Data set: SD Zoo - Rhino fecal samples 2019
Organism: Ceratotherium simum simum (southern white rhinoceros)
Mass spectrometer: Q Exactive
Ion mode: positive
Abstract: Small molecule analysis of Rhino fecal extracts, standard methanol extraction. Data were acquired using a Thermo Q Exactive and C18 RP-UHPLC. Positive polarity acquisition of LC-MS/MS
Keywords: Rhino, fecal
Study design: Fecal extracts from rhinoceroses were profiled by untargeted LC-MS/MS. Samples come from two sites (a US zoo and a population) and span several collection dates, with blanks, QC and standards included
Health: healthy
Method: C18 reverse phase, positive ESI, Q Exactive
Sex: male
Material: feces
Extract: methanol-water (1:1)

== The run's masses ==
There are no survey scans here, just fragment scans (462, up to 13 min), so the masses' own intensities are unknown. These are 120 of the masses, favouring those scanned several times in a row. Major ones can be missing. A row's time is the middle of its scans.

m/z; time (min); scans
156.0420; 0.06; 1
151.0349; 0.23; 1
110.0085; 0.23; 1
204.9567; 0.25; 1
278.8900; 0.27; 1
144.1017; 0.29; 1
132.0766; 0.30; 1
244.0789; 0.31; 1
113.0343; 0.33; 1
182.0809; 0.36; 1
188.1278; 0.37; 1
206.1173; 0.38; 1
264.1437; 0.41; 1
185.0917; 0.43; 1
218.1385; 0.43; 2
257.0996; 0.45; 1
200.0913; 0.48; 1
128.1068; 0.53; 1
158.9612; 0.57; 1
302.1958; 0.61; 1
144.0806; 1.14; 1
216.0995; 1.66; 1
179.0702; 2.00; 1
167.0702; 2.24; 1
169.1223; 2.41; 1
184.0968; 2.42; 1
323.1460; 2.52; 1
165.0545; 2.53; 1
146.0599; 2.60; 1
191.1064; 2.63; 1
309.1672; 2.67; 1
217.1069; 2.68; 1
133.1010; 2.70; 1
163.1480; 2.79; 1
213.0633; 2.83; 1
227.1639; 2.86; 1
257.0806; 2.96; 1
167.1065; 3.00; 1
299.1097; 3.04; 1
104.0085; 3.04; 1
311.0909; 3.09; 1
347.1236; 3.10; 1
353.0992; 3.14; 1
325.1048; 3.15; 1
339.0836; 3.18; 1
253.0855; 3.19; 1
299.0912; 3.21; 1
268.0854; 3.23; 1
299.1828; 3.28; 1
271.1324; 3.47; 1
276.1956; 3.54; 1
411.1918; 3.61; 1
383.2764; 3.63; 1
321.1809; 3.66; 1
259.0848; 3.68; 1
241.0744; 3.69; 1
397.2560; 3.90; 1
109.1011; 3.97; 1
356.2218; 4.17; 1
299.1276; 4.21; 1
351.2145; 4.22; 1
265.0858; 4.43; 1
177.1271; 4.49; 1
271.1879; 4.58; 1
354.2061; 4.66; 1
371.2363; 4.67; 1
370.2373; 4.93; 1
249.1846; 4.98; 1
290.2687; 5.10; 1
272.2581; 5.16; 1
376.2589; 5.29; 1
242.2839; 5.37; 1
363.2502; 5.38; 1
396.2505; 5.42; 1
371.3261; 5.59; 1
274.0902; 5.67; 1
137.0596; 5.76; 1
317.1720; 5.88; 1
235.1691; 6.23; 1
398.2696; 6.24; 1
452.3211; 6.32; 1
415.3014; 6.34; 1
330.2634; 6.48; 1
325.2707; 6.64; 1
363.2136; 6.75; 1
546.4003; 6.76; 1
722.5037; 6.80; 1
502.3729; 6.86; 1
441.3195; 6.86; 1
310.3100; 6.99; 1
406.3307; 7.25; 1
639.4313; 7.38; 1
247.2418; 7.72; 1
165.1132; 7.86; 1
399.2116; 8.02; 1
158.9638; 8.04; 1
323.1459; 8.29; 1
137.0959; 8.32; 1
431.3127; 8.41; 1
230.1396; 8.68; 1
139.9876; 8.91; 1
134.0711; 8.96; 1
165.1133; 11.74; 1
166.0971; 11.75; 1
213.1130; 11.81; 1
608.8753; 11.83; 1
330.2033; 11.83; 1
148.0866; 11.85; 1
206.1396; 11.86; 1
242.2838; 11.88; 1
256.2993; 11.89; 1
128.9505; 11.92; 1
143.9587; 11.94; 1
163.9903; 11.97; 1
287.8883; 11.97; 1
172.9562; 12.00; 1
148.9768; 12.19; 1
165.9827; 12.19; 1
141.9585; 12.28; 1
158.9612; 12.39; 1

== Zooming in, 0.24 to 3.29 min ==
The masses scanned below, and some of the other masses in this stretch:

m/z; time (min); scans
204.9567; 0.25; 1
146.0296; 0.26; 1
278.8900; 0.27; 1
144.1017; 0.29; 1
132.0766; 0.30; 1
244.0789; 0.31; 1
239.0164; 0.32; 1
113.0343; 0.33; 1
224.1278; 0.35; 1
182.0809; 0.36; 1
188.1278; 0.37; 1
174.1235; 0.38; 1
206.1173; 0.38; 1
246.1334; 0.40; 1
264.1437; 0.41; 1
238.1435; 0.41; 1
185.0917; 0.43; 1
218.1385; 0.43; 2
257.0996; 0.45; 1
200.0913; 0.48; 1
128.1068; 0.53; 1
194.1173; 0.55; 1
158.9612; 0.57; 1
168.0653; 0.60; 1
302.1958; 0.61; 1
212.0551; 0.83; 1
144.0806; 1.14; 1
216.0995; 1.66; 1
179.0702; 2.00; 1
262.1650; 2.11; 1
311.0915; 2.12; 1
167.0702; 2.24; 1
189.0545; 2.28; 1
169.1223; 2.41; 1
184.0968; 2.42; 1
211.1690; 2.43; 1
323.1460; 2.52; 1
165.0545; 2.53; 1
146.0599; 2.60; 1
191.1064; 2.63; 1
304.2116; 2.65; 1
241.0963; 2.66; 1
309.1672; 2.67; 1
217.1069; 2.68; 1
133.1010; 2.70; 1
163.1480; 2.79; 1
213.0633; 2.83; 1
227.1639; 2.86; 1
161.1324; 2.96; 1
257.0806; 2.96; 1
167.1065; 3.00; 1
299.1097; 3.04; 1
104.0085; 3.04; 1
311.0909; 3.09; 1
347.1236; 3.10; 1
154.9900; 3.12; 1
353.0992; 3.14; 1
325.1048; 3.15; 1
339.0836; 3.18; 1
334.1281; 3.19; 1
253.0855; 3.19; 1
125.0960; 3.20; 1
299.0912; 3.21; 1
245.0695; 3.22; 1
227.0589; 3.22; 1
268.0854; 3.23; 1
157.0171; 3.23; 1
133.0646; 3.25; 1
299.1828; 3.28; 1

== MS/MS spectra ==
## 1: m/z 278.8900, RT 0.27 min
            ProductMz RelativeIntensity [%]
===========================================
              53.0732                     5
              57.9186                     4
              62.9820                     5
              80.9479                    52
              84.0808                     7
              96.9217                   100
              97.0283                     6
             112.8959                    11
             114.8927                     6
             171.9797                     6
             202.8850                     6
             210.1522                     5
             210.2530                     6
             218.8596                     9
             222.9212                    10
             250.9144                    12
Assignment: Likely inorganic or metal-containing ion.

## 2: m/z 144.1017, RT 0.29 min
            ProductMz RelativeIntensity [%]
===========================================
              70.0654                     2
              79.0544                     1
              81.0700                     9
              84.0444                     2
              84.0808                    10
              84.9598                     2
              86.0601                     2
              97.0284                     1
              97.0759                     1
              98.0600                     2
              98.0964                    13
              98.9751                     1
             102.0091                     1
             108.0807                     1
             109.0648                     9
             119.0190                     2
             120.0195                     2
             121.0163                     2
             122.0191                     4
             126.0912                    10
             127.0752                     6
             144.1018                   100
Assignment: The ion is C7H14NO2+.
Peak assignments: m/z 70.0654 C4H8N+; m/z 79.0544 C6H7+; m/z 81.0700 C6H9+; m/z 84.0444 C4H6NO+; m/z 84.0808 C5H10N+; m/z 86.0601 C4H8NO+; m/z 98.0600 C5H8NO+; m/z 98.0964 C6H12N+; m/z 108.0807 C7H10N+; m/z 109.0648 C7H9O+; m/z 126.0912 C7H12NO+; m/z 127.0752 C7H11O2+; m/z 144.1018 precursor

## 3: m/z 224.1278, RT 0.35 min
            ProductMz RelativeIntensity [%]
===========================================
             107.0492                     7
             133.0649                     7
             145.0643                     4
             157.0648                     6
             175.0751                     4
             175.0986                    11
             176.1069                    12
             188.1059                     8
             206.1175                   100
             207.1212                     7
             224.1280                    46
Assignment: The ion is C12H18NO3+.
Peak assignments: m/z 107.0492 C7H7O+; m/z 133.0649 C9H9O+; m/z 145.0643 C10H9O+; m/z 157.0648 C11H9O+; m/z 175.0751 C11H11O2+; m/z 175.0986 C11H13NO+•; m/z 176.1069 C11H14NO+; m/z 188.1059 C12H14NO+; m/z 206.1175 C12H16NO2+; m/z 224.1280 precursor

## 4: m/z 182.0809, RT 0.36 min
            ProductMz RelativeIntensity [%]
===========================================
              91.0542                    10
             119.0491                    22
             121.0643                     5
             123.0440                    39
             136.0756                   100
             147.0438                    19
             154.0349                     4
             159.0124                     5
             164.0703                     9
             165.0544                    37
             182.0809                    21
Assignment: [M+H]+ of Tyrosine (C9H11NO3); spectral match. NC(Cc1ccc(O)cc1)C(=O)O. Compound class: Carboxylic acids and derivatives.
Peak assignments: m/z 91.0542 C7H7+; m/z 119.0491 C8H7O+; m/z 121.0643 C8H9O+; m/z 123.0440 C7H7O2+; m/z 136.0756 C8H10NO+; m/z 147.0438 C9H7O2+; m/z 165.0544 C9H9O3+; m/z 182.0809 precursor

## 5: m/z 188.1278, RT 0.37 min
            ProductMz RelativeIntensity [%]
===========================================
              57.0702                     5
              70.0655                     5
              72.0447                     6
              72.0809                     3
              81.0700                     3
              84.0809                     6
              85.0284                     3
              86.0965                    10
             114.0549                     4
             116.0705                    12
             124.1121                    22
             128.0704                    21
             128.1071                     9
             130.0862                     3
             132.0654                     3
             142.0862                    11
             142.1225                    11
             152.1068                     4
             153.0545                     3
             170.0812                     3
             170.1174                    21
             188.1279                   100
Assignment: The ion is C9H18NO3+. Class: Carboxylic acids and derivatives.
Peak assignments: m/z 57.0702 C4H9+; m/z 70.0655 C4H8N+; m/z 72.0447 C3H6NO+; m/z 72.0809 C4H10N+; m/z 81.0700 C6H9+; m/z 84.0809 C5H10N+; m/z 85.0284 C4H5O2+; m/z 86.0965 C5H12N+; m/z 114.0549 C5H8NO2+; m/z 116.0705 C5H10NO2+; m/z 124.1121 C8H14N+; m/z 128.0704 C6H10NO2+; m/z 128.1071 C7H14NO+; m/z 130.0862 C6H12NO2+; m/z 132.0654 C5H10NO3+; m/z 142.0862 C7H12NO2+; m/z 142.1225 C8H16NO+; m/z 152.1068 C9H14NO+; m/z 170.1174 C9H16NO2+; m/z 188.1279 precursor

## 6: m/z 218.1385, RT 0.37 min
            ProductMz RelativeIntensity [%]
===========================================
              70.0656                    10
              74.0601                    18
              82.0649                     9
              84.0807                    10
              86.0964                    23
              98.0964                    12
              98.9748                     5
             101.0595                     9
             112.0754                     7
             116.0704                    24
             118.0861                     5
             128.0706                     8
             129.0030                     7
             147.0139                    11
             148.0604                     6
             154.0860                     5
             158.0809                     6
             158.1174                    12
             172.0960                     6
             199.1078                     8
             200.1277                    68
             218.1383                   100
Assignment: The ion is C10H20NO4+.
Peak assignments: m/z 70.0656 C4H8N+; m/z 74.0601 C3H8NO+; m/z 82.0649 C5H8N+; m/z 84.0807 C5H10N+; m/z 86.0964 C5H12N+; m/z 98.0964 C6H12N+; m/z 101.0595 C5H9O2+; m/z 112.0754 C6H10NO+; m/z 116.0704 C5H10NO2+; m/z 118.0861 C5H12NO2+; m/z 128.0706 C6H10NO2+; m/z 148.0604 C5H10NO4+; m/z 154.0860 C8H12NO2+; m/z 158.0809 C7H12NO3+; m/z 158.1174 C8H16NO2+; m/z 172.0960 C8H14NO3+; m/z 200.1277 C10H18NO3+; m/z 218.1383 precursor

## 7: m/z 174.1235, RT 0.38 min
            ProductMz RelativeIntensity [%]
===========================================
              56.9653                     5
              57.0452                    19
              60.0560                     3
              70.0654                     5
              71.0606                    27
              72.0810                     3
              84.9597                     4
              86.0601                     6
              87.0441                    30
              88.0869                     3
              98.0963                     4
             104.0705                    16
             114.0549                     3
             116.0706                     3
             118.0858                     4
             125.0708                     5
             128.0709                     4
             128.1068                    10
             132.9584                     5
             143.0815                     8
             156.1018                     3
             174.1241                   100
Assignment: C7H16N3O2+; most likely C7H15N3O2 as [M+H]+. No structure assigned. Class: Carboxylic acids and derivatives.
Candidates for C7H15N3O2 [M+H]+, with the chance of each: CN=C(NC)NCCCC(=O)O (in silico), p=21%; not listed, p=79%
Peak assignments: m/z 57.0452 C2H5N2+; m/z 70.0654 C4H8N+; m/z 71.0606 C3H7N2+; m/z 72.0810 C4H10N+; m/z 86.0601 C4H8NO+; m/z 87.0441 C4H7O2+; m/z 88.0869 C3H10N3+; m/z 98.0963 C6H12N+; m/z 104.0705 C4H10NO2+; m/z 114.0549 C5H8NO2+; m/z 116.0706 C5H10NO2+; m/z 118.0858 C5H12NO2+; m/z 125.0708 C6H9N2O+; m/z 128.0709 C6H10NO2+; m/z 143.0815 C6H11N2O2+; m/z 174.1241 precursor

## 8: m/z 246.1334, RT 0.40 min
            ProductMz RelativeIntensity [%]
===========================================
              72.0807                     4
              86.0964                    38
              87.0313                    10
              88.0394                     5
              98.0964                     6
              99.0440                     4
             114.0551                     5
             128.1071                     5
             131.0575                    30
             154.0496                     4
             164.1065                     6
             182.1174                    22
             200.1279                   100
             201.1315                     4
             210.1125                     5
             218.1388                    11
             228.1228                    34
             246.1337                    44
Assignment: The ion is C11H20NO5+. Class: Carboxylic acids and derivatives.
Peak assignments: m/z 72.0807 C4H10N+; m/z 86.0964 C5H12N+; m/z 88.0394 C3H6NO2+; m/z 98.0964 C6H12N+; m/z 99.0440 C5H7O2+; m/z 114.0551 C5H8NO2+; m/z 128.1071 C7H14NO+; m/z 164.1065 C10H14NO+; m/z 182.1174 C10H16NO2+; m/z 200.1279 C10H18NO3+; m/z 210.1125 C11H16NO3+; m/z 218.1388 C10H20NO4+; m/z 228.1228 C11H18NO4+; m/z 246.1337 precursor

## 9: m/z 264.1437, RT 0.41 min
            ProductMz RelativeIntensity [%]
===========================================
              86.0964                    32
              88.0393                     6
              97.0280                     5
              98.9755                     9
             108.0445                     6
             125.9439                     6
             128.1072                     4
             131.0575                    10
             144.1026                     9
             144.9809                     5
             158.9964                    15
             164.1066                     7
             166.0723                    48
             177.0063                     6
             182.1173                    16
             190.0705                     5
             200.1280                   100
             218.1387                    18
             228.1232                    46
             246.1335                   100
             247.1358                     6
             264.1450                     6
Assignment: C11H22NO6+; most likely C11H21NO6 as [M+H]+. No structure assigned. Class: Carboxylic acids and derivatives.
Candidates for C11H21NO6 [M+H]+, with the chance of each: CC(C)CC(NCC(=O)C(O)C(O)CO)C(=O)O, p=19%; CC(C)CC(NCC1(O)OCC(O)C1O)C(=O)O (in silico), p=6%; not listed, p=75%
Peak assignments: m/z 86.0964 C5H12N+; m/z 88.0393 C3H6NO2+; m/z 97.0280 C5H5O2+; m/z 108.0445 C6H6NO+; m/z 128.1072 C7H14NO+; m/z 144.1026 C7H14NO2+; m/z 164.1066 C10H14NO+; m/z 182.1173 C10H16NO2+; m/z 190.0705 C7H12NO5+; m/z 200.1280 C10H18NO3+; m/z 218.1387 C10H20NO4+; m/z 228.1232 C11H18NO4+; m/z 246.1335 C11H20NO5+; m/z 264.1450 precursor

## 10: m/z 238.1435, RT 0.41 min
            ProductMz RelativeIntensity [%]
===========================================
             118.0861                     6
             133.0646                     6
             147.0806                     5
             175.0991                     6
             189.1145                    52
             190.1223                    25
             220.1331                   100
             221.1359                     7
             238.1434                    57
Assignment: C13H20NO3+; most likely C13H19NO3 as [M+H]+. No structure assigned.
Peak assignments: m/z 118.0861 C5H12NO2+; m/z 133.0646 C9H9O+; m/z 147.0806 C10H11O+; m/z 189.1145 C12H15NO+•; m/z 190.1223 C12H16NO+; m/z 220.1331 C13H18NO2+; m/z 238.1434 precursor

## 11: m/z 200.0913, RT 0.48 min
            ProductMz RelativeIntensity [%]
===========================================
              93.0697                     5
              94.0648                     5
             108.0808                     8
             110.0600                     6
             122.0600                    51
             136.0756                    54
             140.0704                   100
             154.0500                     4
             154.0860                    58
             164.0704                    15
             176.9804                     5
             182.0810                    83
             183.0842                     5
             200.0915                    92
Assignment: The ion is C9H14NO4+.
Peak assignments: m/z 93.0697 C7H9+; m/z 94.0648 C6H8N+; m/z 108.0808 C7H10N+; m/z 110.0600 C6H8NO+; m/z 122.0600 C7H8NO+; m/z 136.0756 C8H10NO+; m/z 140.0704 C7H10NO2+; m/z 154.0500 C7H8NO3+; m/z 154.0860 C8H12NO2+; m/z 164.0704 C9H10NO2+; m/z 182.0810 C9H12NO3+; m/z 200.0915 precursor

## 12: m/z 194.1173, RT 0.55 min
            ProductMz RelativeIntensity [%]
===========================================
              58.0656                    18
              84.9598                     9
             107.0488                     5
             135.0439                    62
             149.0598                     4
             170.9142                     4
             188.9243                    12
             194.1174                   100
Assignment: The ion is C11H16NO2+.
Candidates for C11H16NO2 [M]+, with the chance of each: (4-carboxyphenyl)methyl-trimethylazanium, C[N+](C)(C)Cc1ccc(C(=O)O)cc1, p=31%; (3-carboxyphenyl)methyl-trimethylazanium, C[N+](C)(C)Cc1cccc(C(=O)O)c1, p=5%; not listed, p=64%
Peak assignments: m/z 58.0656 C3H8N+; m/z 107.0488 C7H7O+; m/z 135.0439 C8H7O2+; m/z 149.0598 C9H9O2+; m/z 194.1174 precursor

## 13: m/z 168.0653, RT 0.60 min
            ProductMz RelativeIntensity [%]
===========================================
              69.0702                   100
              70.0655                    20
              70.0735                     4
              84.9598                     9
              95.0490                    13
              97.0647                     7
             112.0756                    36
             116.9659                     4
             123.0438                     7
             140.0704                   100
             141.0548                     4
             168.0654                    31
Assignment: The ion is C8H10NO3+.
Peak assignments: m/z 69.0702 C5H9+; m/z 70.0655 C4H8N+; m/z 95.0490 C6H7O+; m/z 97.0647 C6H9O+; m/z 112.0756 C6H10NO+; m/z 123.0438 C7H7O2+; m/z 140.0704 C7H10NO2+; m/z 141.0548 C7H9O3+; m/z 168.0654 precursor

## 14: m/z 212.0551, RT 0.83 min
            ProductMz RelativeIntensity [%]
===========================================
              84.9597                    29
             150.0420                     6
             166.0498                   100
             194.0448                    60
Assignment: C9H10NO5+; most likely C9H9NO5 as [M+H]+. No structure assigned.
Candidates for C9H9NO5 [M+H]+, with the chance of each: DIMBOA, COc1ccc2c(c1)OC(O)C(=O)N2O, p=14%; not listed, p=86%
Peak assignments: m/z 166.0498 C8H8NO3+; m/z 194.0448 C9H8NO4+

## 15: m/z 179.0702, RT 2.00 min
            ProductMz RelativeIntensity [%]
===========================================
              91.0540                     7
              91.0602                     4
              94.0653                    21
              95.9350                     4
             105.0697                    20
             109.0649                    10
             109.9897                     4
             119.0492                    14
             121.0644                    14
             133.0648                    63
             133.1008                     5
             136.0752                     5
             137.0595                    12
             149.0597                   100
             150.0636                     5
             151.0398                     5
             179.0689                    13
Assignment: C10H11O3+; most likely C10H10O3 as [M+H]+. No structure assigned.
Candidates for C10H10O3 [M+H]+, with the chance of each: 2-Oxo-4-phenylbutyric acid, O=C(O)C(=O)CCc1ccccc1, p=26%; not listed, p=74%
Peak assignments: m/z 91.0540 C7H7+; m/z 105.0697 C8H9+; m/z 109.0649 C7H9O+; m/z 119.0492 C8H7O+; m/z 121.0644 C8H9O+; m/z 133.0648 C9H9O+; m/z 137.0595 C8H9O2+; m/z 149.0597 C9H9O2+; m/z 151.0398 C8H7O3+; m/z 179.0689 precursor

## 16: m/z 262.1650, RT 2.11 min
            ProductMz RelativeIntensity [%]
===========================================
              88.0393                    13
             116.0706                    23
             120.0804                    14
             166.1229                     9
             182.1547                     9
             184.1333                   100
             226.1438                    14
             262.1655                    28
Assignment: C12H24NO5+; most likely C12H23NO5 as [M+H]+. No structure assigned.
Peak assignments: m/z 88.0393 C3H6NO2+; m/z 116.0706 C5H10NO2+; m/z 120.0804 C8H10N+; m/z 166.1229 C10H16NO+; m/z 182.1547 C11H20NO+; m/z 184.1333 C10H18NO2+; m/z 226.1438 C12H20NO3+; m/z 262.1655 precursor

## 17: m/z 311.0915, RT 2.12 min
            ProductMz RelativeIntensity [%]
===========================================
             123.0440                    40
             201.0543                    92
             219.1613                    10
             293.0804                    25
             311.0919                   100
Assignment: The ion is C18H15O5+.
Peak assignments: m/z 123.0440 C7H7O2+; m/z 201.0543 C12H9O3+; m/z 293.0804 C18H13O4+; m/z 311.0919 precursor

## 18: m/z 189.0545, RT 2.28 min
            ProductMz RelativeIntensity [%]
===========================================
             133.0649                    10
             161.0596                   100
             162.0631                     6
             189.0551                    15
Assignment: The ion is C11H9O3+.
Peak assignments: m/z 133.0649 C9H9O+; m/z 161.0596 C10H9O2+; m/z 189.0551 precursor

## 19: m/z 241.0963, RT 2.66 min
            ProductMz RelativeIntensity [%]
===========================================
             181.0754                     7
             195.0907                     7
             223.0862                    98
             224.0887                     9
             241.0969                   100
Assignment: Tentatively O=C(O)CCc1nccc2c1[nH]c1ccccc12 (C14H12N2O2, [M+H]+). Class: Harmala alkaloids.
Candidates for C14H12N2O2 [M+H]+, with the chance of each: O=C(O)CCc1nccc2c1[nH]c1ccccc12, p=51%; 1-[3-(hydroxymethyl)-9H-pyrido[3,4-b]indol-1-yl]ethanone, CC(=O)c1nc(CO)cc2c1[nH]c1ccccc12, p=8%; 3-(5H-pyrido[4,3-b]indol-6-yl)propanoic acid, O=C(O)CCc1cccc2c1[nH]c1ccncc12, p=3%; not listed, p=38%
Peak assignments: m/z 181.0754 C12H9N2+; m/z 195.0907 C13H11N2+; m/z 223.0862 C14H11N2O+; m/z 241.0969 precursor

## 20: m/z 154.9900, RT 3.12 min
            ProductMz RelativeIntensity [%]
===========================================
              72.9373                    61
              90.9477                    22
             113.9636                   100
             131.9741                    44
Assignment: Likely inorganic or metal-containing ion.

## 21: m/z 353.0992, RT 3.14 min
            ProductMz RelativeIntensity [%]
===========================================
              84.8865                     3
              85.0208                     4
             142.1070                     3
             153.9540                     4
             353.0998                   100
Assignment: The ion is C18H18NaO6+. Another ion of the same compound would help confirm this.

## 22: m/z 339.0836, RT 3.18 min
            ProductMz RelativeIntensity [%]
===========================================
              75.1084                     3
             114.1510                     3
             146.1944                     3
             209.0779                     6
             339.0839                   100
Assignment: Ion formula probably C17H16NaO6+. This scan alone may not settle the call.

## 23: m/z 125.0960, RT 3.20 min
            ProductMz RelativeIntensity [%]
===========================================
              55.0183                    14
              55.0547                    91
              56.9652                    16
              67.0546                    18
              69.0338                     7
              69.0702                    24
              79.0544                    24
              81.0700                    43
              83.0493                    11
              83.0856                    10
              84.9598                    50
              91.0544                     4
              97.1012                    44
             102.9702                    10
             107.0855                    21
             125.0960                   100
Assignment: C8H13O+; most likely C8H12O as [M+H]+. No structure assigned.
Peak assignments: m/z 55.0183 C3H3O+; m/z 55.0547 C4H7+; m/z 67.0546 C5H7+; m/z 69.0338 C4H5O+; m/z 69.0702 C5H9+; m/z 79.0544 C6H7+; m/z 81.0700 C6H9+; m/z 83.0493 C5H7O+; m/z 83.0856 C6H11+; m/z 91.0544 C7H7+; m/z 97.1012 C7H13+; m/z 107.0855 C8H11+; m/z 125.0960 precursor

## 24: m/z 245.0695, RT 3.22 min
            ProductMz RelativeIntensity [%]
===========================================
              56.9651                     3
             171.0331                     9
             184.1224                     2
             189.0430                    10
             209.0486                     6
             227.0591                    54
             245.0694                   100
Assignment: Likely metal adduct ion.

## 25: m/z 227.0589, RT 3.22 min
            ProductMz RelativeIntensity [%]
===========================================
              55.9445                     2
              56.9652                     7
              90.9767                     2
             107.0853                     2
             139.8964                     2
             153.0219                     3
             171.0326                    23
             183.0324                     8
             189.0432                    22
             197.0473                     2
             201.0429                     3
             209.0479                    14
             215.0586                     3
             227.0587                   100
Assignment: Likely metal adduct ion.

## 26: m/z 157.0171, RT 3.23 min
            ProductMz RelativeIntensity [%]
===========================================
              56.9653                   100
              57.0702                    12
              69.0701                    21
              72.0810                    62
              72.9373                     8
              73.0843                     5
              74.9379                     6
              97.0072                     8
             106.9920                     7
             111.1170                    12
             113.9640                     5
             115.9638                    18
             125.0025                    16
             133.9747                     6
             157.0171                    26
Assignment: Likely inorganic or metal-containing ion. This scan alone may not settle the call.

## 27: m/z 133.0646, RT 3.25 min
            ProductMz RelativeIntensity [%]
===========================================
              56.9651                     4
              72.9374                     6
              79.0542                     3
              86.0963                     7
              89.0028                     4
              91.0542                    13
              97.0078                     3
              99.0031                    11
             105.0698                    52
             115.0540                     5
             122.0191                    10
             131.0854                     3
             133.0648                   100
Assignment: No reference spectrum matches. No formula scored well. Mass differences fit CO to 105.0698, C2H2O to 91.0542. Fragments with one fitting formula: 115.0540 C9H7+, 105.0698 C8H9+, 91.0542 C7H7+, 86.0963 C5H12N+, 79.0542 C6H7+. Possible markers: 91.0542 (benzyl or tropylium).

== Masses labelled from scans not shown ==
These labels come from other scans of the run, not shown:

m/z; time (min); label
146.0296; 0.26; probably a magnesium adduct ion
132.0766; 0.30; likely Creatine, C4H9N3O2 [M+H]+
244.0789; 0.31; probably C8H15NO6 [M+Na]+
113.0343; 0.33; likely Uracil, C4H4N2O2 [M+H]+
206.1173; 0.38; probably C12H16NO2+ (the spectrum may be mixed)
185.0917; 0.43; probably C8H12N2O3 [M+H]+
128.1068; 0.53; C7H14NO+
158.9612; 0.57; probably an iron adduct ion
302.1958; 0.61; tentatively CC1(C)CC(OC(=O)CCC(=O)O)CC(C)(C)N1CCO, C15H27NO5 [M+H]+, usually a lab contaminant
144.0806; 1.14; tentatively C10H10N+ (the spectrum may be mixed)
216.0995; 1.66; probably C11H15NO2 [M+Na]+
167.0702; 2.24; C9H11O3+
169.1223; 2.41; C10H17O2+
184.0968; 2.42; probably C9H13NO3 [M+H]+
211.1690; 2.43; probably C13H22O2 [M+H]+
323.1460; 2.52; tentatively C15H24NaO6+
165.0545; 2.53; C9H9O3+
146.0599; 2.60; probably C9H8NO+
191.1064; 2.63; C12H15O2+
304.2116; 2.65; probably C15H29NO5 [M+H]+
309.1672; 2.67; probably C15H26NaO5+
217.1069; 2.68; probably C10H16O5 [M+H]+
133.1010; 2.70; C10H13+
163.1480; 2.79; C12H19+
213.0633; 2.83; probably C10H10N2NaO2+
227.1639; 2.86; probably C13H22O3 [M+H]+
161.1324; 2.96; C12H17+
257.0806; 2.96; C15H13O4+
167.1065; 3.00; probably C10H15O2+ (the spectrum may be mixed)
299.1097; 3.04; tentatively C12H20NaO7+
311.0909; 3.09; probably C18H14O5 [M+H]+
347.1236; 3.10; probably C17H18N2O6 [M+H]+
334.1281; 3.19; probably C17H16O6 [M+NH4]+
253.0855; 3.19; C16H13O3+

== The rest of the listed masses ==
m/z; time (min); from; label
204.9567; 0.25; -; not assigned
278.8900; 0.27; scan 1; probably an inorganic or metal-containing ion
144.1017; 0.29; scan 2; C7H14NO2+
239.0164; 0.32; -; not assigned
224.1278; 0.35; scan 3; C12H18NO3+
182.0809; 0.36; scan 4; putatively Tyrosine, C9H11NO3 [M+H]+
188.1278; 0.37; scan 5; C9H18NO3+
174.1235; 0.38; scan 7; probably C7H15N3O2 [M+H]+
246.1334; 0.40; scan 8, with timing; probably [M+H-H2O]+ of the molecule that gives 264.1437 (C11H21NO6)
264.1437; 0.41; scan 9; probably C11H21NO6 [M+H]+
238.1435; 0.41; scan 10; probably C13H19NO3 [M+H]+
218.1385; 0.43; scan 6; C10H20NO4+
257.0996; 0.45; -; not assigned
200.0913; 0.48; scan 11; C9H14NO4+
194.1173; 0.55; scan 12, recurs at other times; C11H16NO2+ (perhaps background, or a peak's tail)
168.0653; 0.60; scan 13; C8H10NO3+
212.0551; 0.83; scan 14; probably C9H9NO5 [M+H]+
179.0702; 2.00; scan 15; probably C10H10O3 [M+H]+
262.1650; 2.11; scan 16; probably C12H23NO5 [M+H]+
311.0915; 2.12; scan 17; C18H15O5+
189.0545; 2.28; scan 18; C11H9O3+
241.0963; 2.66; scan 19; tentatively O=C(O)CCc1nccc2c1[nH]c1ccccc12, C14H12N2O2 [M+H]+
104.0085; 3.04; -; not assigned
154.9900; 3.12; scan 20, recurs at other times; probably an inorganic or metal-containing ion (perhaps background, or a peak's tail)
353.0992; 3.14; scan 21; probably C18H18NaO6+
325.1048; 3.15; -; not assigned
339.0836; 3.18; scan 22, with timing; probably [M+Na]+ of the molecule that gives 334.1281 (C17H16O6)
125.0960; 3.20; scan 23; probably C8H12O [M+H]+
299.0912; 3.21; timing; probably [M+H-H2O]+ of the molecule that gives 334.1281 (C17H16O6)
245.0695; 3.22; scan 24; probably a metal adduct ion
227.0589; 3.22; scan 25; probably a metal adduct ion
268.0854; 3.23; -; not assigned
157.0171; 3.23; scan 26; probably an inorganic or metal-containing ion
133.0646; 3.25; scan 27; not assigned
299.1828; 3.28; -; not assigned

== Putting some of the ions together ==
- At 0.41 min, 2 masses probably come from one molecule, C11H21NO6: 264.1437 [M+H]+ and 246.1334 [M+H-H2O]+.
- At 3.19 min, 3 masses probably come from one molecule, C17H16O6: 334.1281 [M+NH4]+, 339.0836 [M+Na]+ and 299.0912 [M+H-H2O]+.